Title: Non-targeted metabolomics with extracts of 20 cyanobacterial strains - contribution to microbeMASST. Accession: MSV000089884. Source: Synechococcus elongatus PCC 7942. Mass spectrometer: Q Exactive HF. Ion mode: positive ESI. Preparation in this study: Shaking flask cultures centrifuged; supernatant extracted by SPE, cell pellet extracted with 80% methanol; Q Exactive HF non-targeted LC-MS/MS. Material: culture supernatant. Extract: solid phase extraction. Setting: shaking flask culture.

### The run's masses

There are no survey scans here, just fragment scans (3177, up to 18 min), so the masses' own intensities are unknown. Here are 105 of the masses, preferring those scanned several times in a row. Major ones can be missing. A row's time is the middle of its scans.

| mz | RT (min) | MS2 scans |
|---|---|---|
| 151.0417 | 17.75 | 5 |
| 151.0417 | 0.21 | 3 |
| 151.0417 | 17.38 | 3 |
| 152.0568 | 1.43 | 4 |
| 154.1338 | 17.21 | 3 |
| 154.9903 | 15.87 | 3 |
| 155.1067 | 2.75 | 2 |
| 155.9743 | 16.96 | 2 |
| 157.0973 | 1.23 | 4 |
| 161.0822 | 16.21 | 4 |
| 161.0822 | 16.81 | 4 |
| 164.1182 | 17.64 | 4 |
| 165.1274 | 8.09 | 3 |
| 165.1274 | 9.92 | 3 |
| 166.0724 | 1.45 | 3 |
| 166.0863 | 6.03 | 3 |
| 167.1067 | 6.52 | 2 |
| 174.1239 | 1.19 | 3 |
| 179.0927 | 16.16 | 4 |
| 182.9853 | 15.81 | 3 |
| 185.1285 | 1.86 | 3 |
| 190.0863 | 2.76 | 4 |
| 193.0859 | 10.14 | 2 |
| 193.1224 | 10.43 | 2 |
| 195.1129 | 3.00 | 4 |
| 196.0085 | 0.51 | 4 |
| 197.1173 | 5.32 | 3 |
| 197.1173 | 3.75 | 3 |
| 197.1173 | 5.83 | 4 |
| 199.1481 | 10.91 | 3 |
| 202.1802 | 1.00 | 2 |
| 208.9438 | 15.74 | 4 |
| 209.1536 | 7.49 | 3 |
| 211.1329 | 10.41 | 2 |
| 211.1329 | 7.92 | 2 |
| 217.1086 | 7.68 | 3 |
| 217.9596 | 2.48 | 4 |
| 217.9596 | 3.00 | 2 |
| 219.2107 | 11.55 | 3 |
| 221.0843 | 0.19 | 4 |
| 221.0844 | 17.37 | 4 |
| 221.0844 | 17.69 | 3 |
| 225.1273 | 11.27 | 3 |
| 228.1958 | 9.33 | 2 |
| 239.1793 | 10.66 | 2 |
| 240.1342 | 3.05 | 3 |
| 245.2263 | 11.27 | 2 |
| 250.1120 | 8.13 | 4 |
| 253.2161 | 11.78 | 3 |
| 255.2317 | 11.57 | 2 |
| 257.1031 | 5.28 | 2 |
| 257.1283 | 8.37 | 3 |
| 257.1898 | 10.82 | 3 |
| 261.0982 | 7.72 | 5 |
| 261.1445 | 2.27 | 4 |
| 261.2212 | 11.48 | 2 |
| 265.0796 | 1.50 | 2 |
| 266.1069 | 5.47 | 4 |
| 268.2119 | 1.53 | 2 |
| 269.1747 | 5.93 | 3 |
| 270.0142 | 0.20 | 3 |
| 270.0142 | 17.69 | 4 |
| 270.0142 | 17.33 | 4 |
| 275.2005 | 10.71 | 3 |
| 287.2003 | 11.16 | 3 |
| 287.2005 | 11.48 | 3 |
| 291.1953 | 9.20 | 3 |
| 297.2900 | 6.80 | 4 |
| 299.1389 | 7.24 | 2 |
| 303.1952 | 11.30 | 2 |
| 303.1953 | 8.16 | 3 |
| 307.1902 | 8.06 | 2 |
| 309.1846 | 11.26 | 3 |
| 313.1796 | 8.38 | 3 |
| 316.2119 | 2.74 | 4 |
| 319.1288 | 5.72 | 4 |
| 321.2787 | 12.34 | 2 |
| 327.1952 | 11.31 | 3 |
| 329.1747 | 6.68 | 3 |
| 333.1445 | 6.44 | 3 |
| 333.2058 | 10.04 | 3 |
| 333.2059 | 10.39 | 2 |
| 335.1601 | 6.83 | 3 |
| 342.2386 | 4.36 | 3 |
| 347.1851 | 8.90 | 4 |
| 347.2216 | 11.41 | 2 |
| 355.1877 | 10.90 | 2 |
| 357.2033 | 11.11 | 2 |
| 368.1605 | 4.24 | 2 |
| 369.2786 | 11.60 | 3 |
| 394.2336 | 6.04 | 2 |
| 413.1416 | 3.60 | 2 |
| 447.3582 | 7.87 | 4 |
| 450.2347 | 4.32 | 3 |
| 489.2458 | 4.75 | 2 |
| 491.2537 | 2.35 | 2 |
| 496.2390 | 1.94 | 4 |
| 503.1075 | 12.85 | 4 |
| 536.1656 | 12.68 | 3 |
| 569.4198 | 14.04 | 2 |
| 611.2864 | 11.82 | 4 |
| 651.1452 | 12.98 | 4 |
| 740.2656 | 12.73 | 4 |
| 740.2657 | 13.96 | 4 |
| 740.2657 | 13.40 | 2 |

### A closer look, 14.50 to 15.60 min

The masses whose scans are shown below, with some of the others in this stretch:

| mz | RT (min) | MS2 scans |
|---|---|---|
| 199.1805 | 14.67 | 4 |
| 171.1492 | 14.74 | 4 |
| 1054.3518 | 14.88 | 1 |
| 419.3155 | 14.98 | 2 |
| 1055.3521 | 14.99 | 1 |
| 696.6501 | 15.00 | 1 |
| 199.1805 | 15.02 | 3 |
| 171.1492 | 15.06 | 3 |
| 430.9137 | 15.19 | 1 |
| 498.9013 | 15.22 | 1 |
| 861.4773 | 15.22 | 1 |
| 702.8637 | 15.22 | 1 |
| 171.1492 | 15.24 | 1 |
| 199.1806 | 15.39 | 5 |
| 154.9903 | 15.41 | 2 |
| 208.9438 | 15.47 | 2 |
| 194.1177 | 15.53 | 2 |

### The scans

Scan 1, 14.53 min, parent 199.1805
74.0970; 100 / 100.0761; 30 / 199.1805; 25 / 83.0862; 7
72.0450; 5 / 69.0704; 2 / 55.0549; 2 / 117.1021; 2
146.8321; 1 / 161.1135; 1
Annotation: Likely formula C11H22N2O ([M+H]+, ion C11H23N2O+).
Annotated peaks: 72.0450 C3H6NO+ | 74.0970 C4H12N+ | 83.0862 C6H11+ | 100.0761 C5H10NO+ (loss of C6H13N) | 199.1805 C11H23N2O+ (precursor)
Candidates for C11H22N2O [M+H]+, with the chance of each: 3-cyclohexyl-1,1-diethylurea, CCN(CC)C(=O)NC1CCCCC1 (0.20) | none of these (0.80)

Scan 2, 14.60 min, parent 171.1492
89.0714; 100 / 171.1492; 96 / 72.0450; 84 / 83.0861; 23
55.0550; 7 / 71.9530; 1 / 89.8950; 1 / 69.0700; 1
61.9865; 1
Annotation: Likely formula C9H18N2O ([M+H]+, ion C9H19N2O+).
Annotated peaks: 55.0550 C4H7+ | 72.0450 C3H6NO+ (loss of C6H13N) | 83.0861 C6H11+ (loss of C3H8N2O) | 89.0714 C3H9N2O+ (loss of C6H10) | 171.1492 C9H19N2O+ (precursor)
Candidates for C9H18N2O [M+H]+, with the chance of each: 3-Cyclohexyl-1,1-dimethylurea, CN(C)C(=O)NC1CCCCC1 (0.28) | none of these (0.72)

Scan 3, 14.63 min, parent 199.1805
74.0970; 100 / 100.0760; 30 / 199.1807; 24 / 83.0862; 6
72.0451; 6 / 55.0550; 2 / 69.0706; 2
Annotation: Likely formula C11H22N2O ([M+H]+, ion C11H23N2O+). Class: Organic carbonic acids and derivatives.
Annotated peaks: 72.0451 C3H6NO+ | 74.0970 C4H12N+ | 83.0862 C6H11+ | 100.0760 C5H10NO+ (loss of C6H13N) | 199.1807 C11H23N2O+ (precursor)
Candidates for C11H22N2O [M+H]+, with the chance of each: 3-cyclohexyl-1,1-diethylurea, CCN(CC)C(=O)NC1CCCCC1 (0.20) | none of these (0.80)

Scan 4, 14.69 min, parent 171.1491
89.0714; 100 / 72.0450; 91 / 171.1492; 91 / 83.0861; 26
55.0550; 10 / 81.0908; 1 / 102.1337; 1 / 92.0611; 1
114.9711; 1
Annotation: Likely formula C9H18N2O ([M+H]+, ion C9H19N2O+).
Annotated peaks: 55.0550 C4H7+ | 72.0450 C3H6NO+ (loss of C6H13N) | 83.0861 C6H11+ (loss of C3H8N2O) | 89.0714 C3H9N2O+ (loss of C6H10) | 171.1492 C9H19N2O+ (precursor)
Candidates for C9H18N2O [M+H]+, with the chance of each: 3-Cyclohexyl-1,1-dimethylurea, CN(C)C(=O)NC1CCCCC1 (0.28) | none of these (0.72)

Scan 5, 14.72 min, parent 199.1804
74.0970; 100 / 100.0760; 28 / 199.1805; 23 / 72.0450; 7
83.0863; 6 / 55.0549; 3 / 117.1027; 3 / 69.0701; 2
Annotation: Likely formula C11H22N2O ([M+H]+, ion C11H23N2O+). Class: Organic carbonic acids and derivatives.
Annotated peaks: 72.0450 C3H6NO+ | 74.0970 C4H12N+ | 83.0863 C6H11+ | 100.0760 C5H10NO+ (loss of C6H13N) | 199.1805 C11H23N2O+ (precursor)
Candidates for C11H22N2O [M+H]+, with the chance of each: 3-cyclohexyl-1,1-diethylurea, CCN(CC)C(=O)NC1CCCCC1 (0.20) | none of these (0.80)

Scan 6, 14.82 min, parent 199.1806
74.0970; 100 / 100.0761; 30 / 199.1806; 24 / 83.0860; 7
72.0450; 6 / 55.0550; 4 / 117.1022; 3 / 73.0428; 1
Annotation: Likely formula C11H22N2O ([M+H]+, ion C11H23N2O+). Class: Organic carbonic acids and derivatives.
Annotated peaks: 72.0450 C3H6NO+ | 74.0970 C4H12N+ | 83.0860 C6H11+ | 100.0761 C5H10NO+ (loss of C6H13N) | 199.1806 C11H23N2O+ (precursor)
Candidates for C11H22N2O [M+H]+, with the chance of each: 3-cyclohexyl-1,1-diethylurea, CCN(CC)C(=O)NC1CCCCC1 (0.20) | none of these (0.80)

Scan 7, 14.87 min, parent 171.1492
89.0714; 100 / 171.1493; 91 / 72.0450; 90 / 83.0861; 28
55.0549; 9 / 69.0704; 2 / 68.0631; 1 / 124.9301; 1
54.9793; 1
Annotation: Likely formula C9H18N2O ([M+H]+, ion C9H19N2O+).
Annotated peaks: 55.0549 C4H7+ | 72.0450 C3H6NO+ (loss of C6H13N) | 83.0861 C6H11+ (loss of C3H8N2O) | 89.0714 C3H9N2O+ (loss of C6H10) | 171.1493 C9H19N2O+ (precursor)
Candidates for C9H18N2O [M+H]+, with the chance of each: 3-Cyclohexyl-1,1-dimethylurea, CN(C)C(=O)NC1CCCCC1 (0.28) | none of these (0.72)

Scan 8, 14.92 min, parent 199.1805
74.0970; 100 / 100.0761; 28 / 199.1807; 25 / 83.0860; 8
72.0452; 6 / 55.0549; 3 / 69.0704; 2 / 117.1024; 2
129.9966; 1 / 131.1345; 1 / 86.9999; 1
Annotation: Likely formula C11H22N2O ([M+H]+, ion C11H23N2O+). Class: Organic carbonic acids and derivatives.
Annotated peaks: 72.0452 C3H6NO+ | 74.0970 C4H12N+ | 83.0860 C6H11+ | 100.0761 C5H10NO+ (loss of C6H13N) | 199.1807 C11H23N2O+ (precursor)
Candidates for C11H22N2O [M+H]+, with the chance of each: 3-cyclohexyl-1,1-diethylurea, CCN(CC)C(=O)NC1CCCCC1 (0.20) | none of these (0.80)

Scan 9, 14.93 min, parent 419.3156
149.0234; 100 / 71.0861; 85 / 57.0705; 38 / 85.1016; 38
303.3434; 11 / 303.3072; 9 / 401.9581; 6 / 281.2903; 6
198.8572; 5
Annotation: Precursor ion composition C26H43O4+; no structure assigned.
Annotated peaks: 57.0705 C4H9+ | 71.0861 C5H11+ | 85.1016 C6H13+ | 149.0234 C8H5O3+

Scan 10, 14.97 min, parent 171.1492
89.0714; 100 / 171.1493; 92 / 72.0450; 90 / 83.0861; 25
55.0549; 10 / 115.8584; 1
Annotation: Likely formula C9H18N2O ([M+H]+, ion C9H19N2O+).
Annotated peaks: 55.0549 C4H7+ | 72.0450 C3H6NO+ (loss of C6H13N) | 83.0861 C6H11+ (loss of C3H8N2O) | 89.0714 C3H9N2O+ (loss of C6H10) | 171.1493 C9H19N2O+ (precursor)
Candidates for C9H18N2O [M+H]+, with the chance of each: 3-Cyclohexyl-1,1-dimethylurea, CN(C)C(=O)NC1CCCCC1 (0.28) | none of these (0.72)

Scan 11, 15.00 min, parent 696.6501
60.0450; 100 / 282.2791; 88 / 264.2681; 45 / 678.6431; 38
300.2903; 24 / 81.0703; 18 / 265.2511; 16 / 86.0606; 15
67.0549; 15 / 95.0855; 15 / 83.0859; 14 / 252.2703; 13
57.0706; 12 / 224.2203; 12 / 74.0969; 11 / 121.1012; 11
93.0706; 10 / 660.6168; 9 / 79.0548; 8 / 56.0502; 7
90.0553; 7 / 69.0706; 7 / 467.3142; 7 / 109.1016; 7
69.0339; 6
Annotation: [M+H]+ of Cer 43:1;O4, C43H85NO5.
Annotated peaks: 56.0502 C3H6N+ | 57.0706 C4H9+ | 60.0450 C2H6NO+ | 67.0549 C5H7+ | 69.0339 C4H5O+ | 69.0706 C5H9+ | 74.0969 C4H12N+ | 79.0548 C6H7+ | 81.0703 C6H9+ | 83.0859 C6H11+ | 86.0606 C4H8NO+ | 90.0553 C3H8NO2+ | 93.0706 C7H9+ | 95.0855 C7H11+ | 109.1016 C8H13+ | 121.1012 C9H13+ | 282.2791 C18H36NO+ | 300.2903 C18H38NO2+ | 678.6431 C43H84NO4+ (loss of H2O)

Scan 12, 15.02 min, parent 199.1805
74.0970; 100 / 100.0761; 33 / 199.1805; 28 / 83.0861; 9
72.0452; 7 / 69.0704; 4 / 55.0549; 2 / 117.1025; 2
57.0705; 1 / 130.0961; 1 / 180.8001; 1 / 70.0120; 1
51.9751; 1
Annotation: Likely formula C11H22N2O ([M+H]+, ion C11H23N2O+). Class: Organic carbonic acids and derivatives.
Annotated peaks: 72.0452 C3H6NO+ | 74.0970 C4H12N+ | 83.0861 C6H11+ | 100.0761 C5H10NO+ (loss of C6H13N) | 199.1805 C11H23N2O+ (precursor)
Candidates for C11H22N2O [M+H]+, with the chance of each: 3-cyclohexyl-1,1-diethylurea, CCN(CC)C(=O)NC1CCCCC1 (0.20) | none of these (0.80)

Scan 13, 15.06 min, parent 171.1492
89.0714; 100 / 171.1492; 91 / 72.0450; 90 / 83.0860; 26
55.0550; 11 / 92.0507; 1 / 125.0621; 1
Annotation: Likely formula C9H18N2O ([M+H]+, ion C9H19N2O+).
Annotated peaks: 55.0550 C4H7+ | 72.0450 C3H6NO+ (loss of C6H13N) | 83.0860 C6H11+ (loss of C3H8N2O) | 89.0714 C3H9N2O+ (loss of C6H10) | 171.1492 C9H19N2O+ (precursor)
Candidates for C9H18N2O [M+H]+, with the chance of each: 3-Cyclohexyl-1,1-dimethylurea, CN(C)C(=O)NC1CCCCC1 (0.28) | none of these (0.72)

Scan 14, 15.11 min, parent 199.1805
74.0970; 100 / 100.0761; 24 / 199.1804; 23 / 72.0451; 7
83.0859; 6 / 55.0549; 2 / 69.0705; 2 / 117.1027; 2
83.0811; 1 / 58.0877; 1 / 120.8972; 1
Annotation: Likely formula C11H22N2O ([M+H]+, ion C11H23N2O+).
Annotated peaks: 72.0451 C3H6NO+ | 74.0970 C4H12N+ | 83.0859 C6H11+ | 100.0761 C5H10NO+ (loss of C6H13N) | 199.1804 C11H23N2O+ (precursor)
Candidates for C11H22N2O [M+H]+, with the chance of each: 3-cyclohexyl-1,1-diethylurea, CCN(CC)C(=O)NC1CCCCC1 (0.20) | none of these (0.80)

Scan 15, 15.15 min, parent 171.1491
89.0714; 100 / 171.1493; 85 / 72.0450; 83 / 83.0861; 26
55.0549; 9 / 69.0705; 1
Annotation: Likely formula C9H18N2O ([M+H]+, ion C9H19N2O+).
Annotated peaks: 55.0549 C4H7+ | 72.0450 C3H6NO+ (loss of C6H13N) | 83.0861 C6H11+ (loss of C3H8N2O) | 89.0714 C3H9N2O+ (loss of C6H10) | 171.1493 C9H19N2O+ (precursor)
Candidates for C9H18N2O [M+H]+, with the chance of each: 3-Cyclohexyl-1,1-dimethylurea, CN(C)C(=O)NC1CCCCC1 (0.28) | none of these (0.72)

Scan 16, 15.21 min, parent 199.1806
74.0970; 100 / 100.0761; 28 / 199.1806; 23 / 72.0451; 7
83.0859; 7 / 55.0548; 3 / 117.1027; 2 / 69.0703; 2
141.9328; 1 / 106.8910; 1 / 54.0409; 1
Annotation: Likely formula C11H22N2O ([M+H]+, ion C11H23N2O+). Class: Organic carbonic acids and derivatives.
Annotated peaks: 72.0451 C3H6NO+ | 74.0970 C4H12N+ | 83.0859 C6H11+ | 100.0761 C5H10NO+ (loss of C6H13N) | 199.1806 C11H23N2O+ (precursor)
Candidates for C11H22N2O [M+H]+, with the chance of each: 3-cyclohexyl-1,1-diethylurea, CCN(CC)C(=O)NC1CCCCC1 (0.20) | none of these (0.80)

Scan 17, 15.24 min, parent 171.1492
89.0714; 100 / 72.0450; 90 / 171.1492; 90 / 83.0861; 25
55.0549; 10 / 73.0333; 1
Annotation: Likely formula C9H18N2O ([M+H]+, ion C9H19N2O+).
Annotated peaks: 55.0549 C4H7+ | 72.0450 C3H6NO+ (loss of C6H13N) | 83.0861 C6H11+ (loss of C3H8N2O) | 89.0714 C3H9N2O+ (loss of C6H10) | 171.1492 C9H19N2O+ (precursor)
Candidates for C9H18N2O [M+H]+, with the chance of each: 3-Cyclohexyl-1,1-dimethylurea, CN(C)C(=O)NC1CCCCC1 (0.28) | none of these (0.72)

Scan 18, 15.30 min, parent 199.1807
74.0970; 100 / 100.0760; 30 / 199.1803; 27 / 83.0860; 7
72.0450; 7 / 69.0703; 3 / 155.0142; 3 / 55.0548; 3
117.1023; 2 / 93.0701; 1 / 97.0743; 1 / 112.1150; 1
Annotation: Likely formula C11H22N2O ([M+H]+, ion C11H23N2O+). Class: Organic carbonic acids and derivatives.
Annotated peaks: 72.0450 C3H6NO+ | 74.0970 C4H12N+ | 83.0860 C6H11+ | 100.0760 C5H10NO+ (loss of C6H13N) | 199.1803 C11H23N2O+ (precursor)
Candidates for C11H22N2O [M+H]+, with the chance of each: 3-cyclohexyl-1,1-diethylurea, CCN(CC)C(=O)NC1CCCCC1 (0.20) | none of these (0.80)

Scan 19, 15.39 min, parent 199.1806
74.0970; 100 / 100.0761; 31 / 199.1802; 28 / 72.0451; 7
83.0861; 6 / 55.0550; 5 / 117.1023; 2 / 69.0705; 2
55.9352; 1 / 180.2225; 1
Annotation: Likely formula C11H22N2O ([M+H]+, ion C11H23N2O+).
Annotated peaks: 55.0550 C4H7+ | 72.0451 C3H6NO+ | 74.0970 C4H12N+ | 83.0861 C6H11+ | 100.0761 C5H10NO+ (loss of C6H13N) | 199.1802 C11H23N2O+ (precursor)
Candidates for C11H22N2O [M+H]+, with the chance of each: 3-cyclohexyl-1,1-diethylurea, CCN(CC)C(=O)NC1CCCCC1 (0.20) | none of these (0.80)

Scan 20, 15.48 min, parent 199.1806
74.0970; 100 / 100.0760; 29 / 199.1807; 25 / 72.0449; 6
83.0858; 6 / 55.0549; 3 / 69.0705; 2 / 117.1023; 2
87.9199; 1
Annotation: Likely formula C11H22N2O ([M+H]+, ion C11H23N2O+). Class: Organic carbonic acids and derivatives.
Annotated peaks: 72.0449 C3H6NO+ | 74.0970 C4H12N+ | 83.0858 C6H11+ | 100.0760 C5H10NO+ (loss of C6H13N) | 199.1807 C11H23N2O+ (precursor)
Candidates for C11H22N2O [M+H]+, with the chance of each: 3-cyclohexyl-1,1-diethylurea, CCN(CC)C(=O)NC1CCCCC1 (0.20) | none of these (0.80)

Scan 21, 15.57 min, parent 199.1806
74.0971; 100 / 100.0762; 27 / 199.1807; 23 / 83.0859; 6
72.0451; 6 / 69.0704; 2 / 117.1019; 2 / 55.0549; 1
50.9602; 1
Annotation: Likely formula C11H22N2O ([M+H]+, ion C11H23N2O+).
Annotated peaks: 72.0451 C3H6NO+ | 74.0971 C4H12N+ | 83.0859 C6H11+ | 100.0762 C5H10NO+ (loss of C6H13N) | 199.1807 C11H23N2O+ (precursor)
Candidates for C11H22N2O [M+H]+, with the chance of each: 3-cyclohexyl-1,1-diethylurea, CCN(CC)C(=O)NC1CCCCC1 (0.20) | none of these (0.80)

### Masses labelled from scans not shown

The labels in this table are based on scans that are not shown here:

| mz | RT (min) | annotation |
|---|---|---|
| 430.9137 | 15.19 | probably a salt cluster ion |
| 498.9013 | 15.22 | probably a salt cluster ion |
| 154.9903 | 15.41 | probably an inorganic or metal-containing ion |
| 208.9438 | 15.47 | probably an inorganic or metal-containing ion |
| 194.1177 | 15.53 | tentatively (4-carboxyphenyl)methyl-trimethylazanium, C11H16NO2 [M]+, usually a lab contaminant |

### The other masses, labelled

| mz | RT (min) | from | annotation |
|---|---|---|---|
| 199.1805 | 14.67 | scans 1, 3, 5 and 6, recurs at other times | probably C11H22N2O [M+H]+ (perhaps background, or a peak's tail) |
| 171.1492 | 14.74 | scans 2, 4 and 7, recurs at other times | probably C9H18N2O [M+H]+ (perhaps background, or a peak's tail) |
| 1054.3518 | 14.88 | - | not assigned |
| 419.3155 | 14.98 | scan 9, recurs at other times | C26H43O4+ (perhaps background, or a peak's tail) |
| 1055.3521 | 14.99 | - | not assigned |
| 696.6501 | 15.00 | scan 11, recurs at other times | Cer 43:1;O4, C43H85NO5 [M+H]+ (perhaps background, or a peak's tail) |
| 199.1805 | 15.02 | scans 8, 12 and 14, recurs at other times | probably C11H22N2O [M+H]+ (perhaps background, or a peak's tail) |
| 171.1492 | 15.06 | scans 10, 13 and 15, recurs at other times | probably C9H18N2O [M+H]+ (perhaps background, or a peak's tail) |
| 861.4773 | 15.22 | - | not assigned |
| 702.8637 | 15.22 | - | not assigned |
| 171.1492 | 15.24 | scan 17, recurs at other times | probably C9H18N2O [M+H]+ (perhaps background, or a peak's tail) |
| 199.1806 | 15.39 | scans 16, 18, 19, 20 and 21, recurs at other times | probably C11H22N2O [M+H]+ (perhaps background, or a peak's tail) |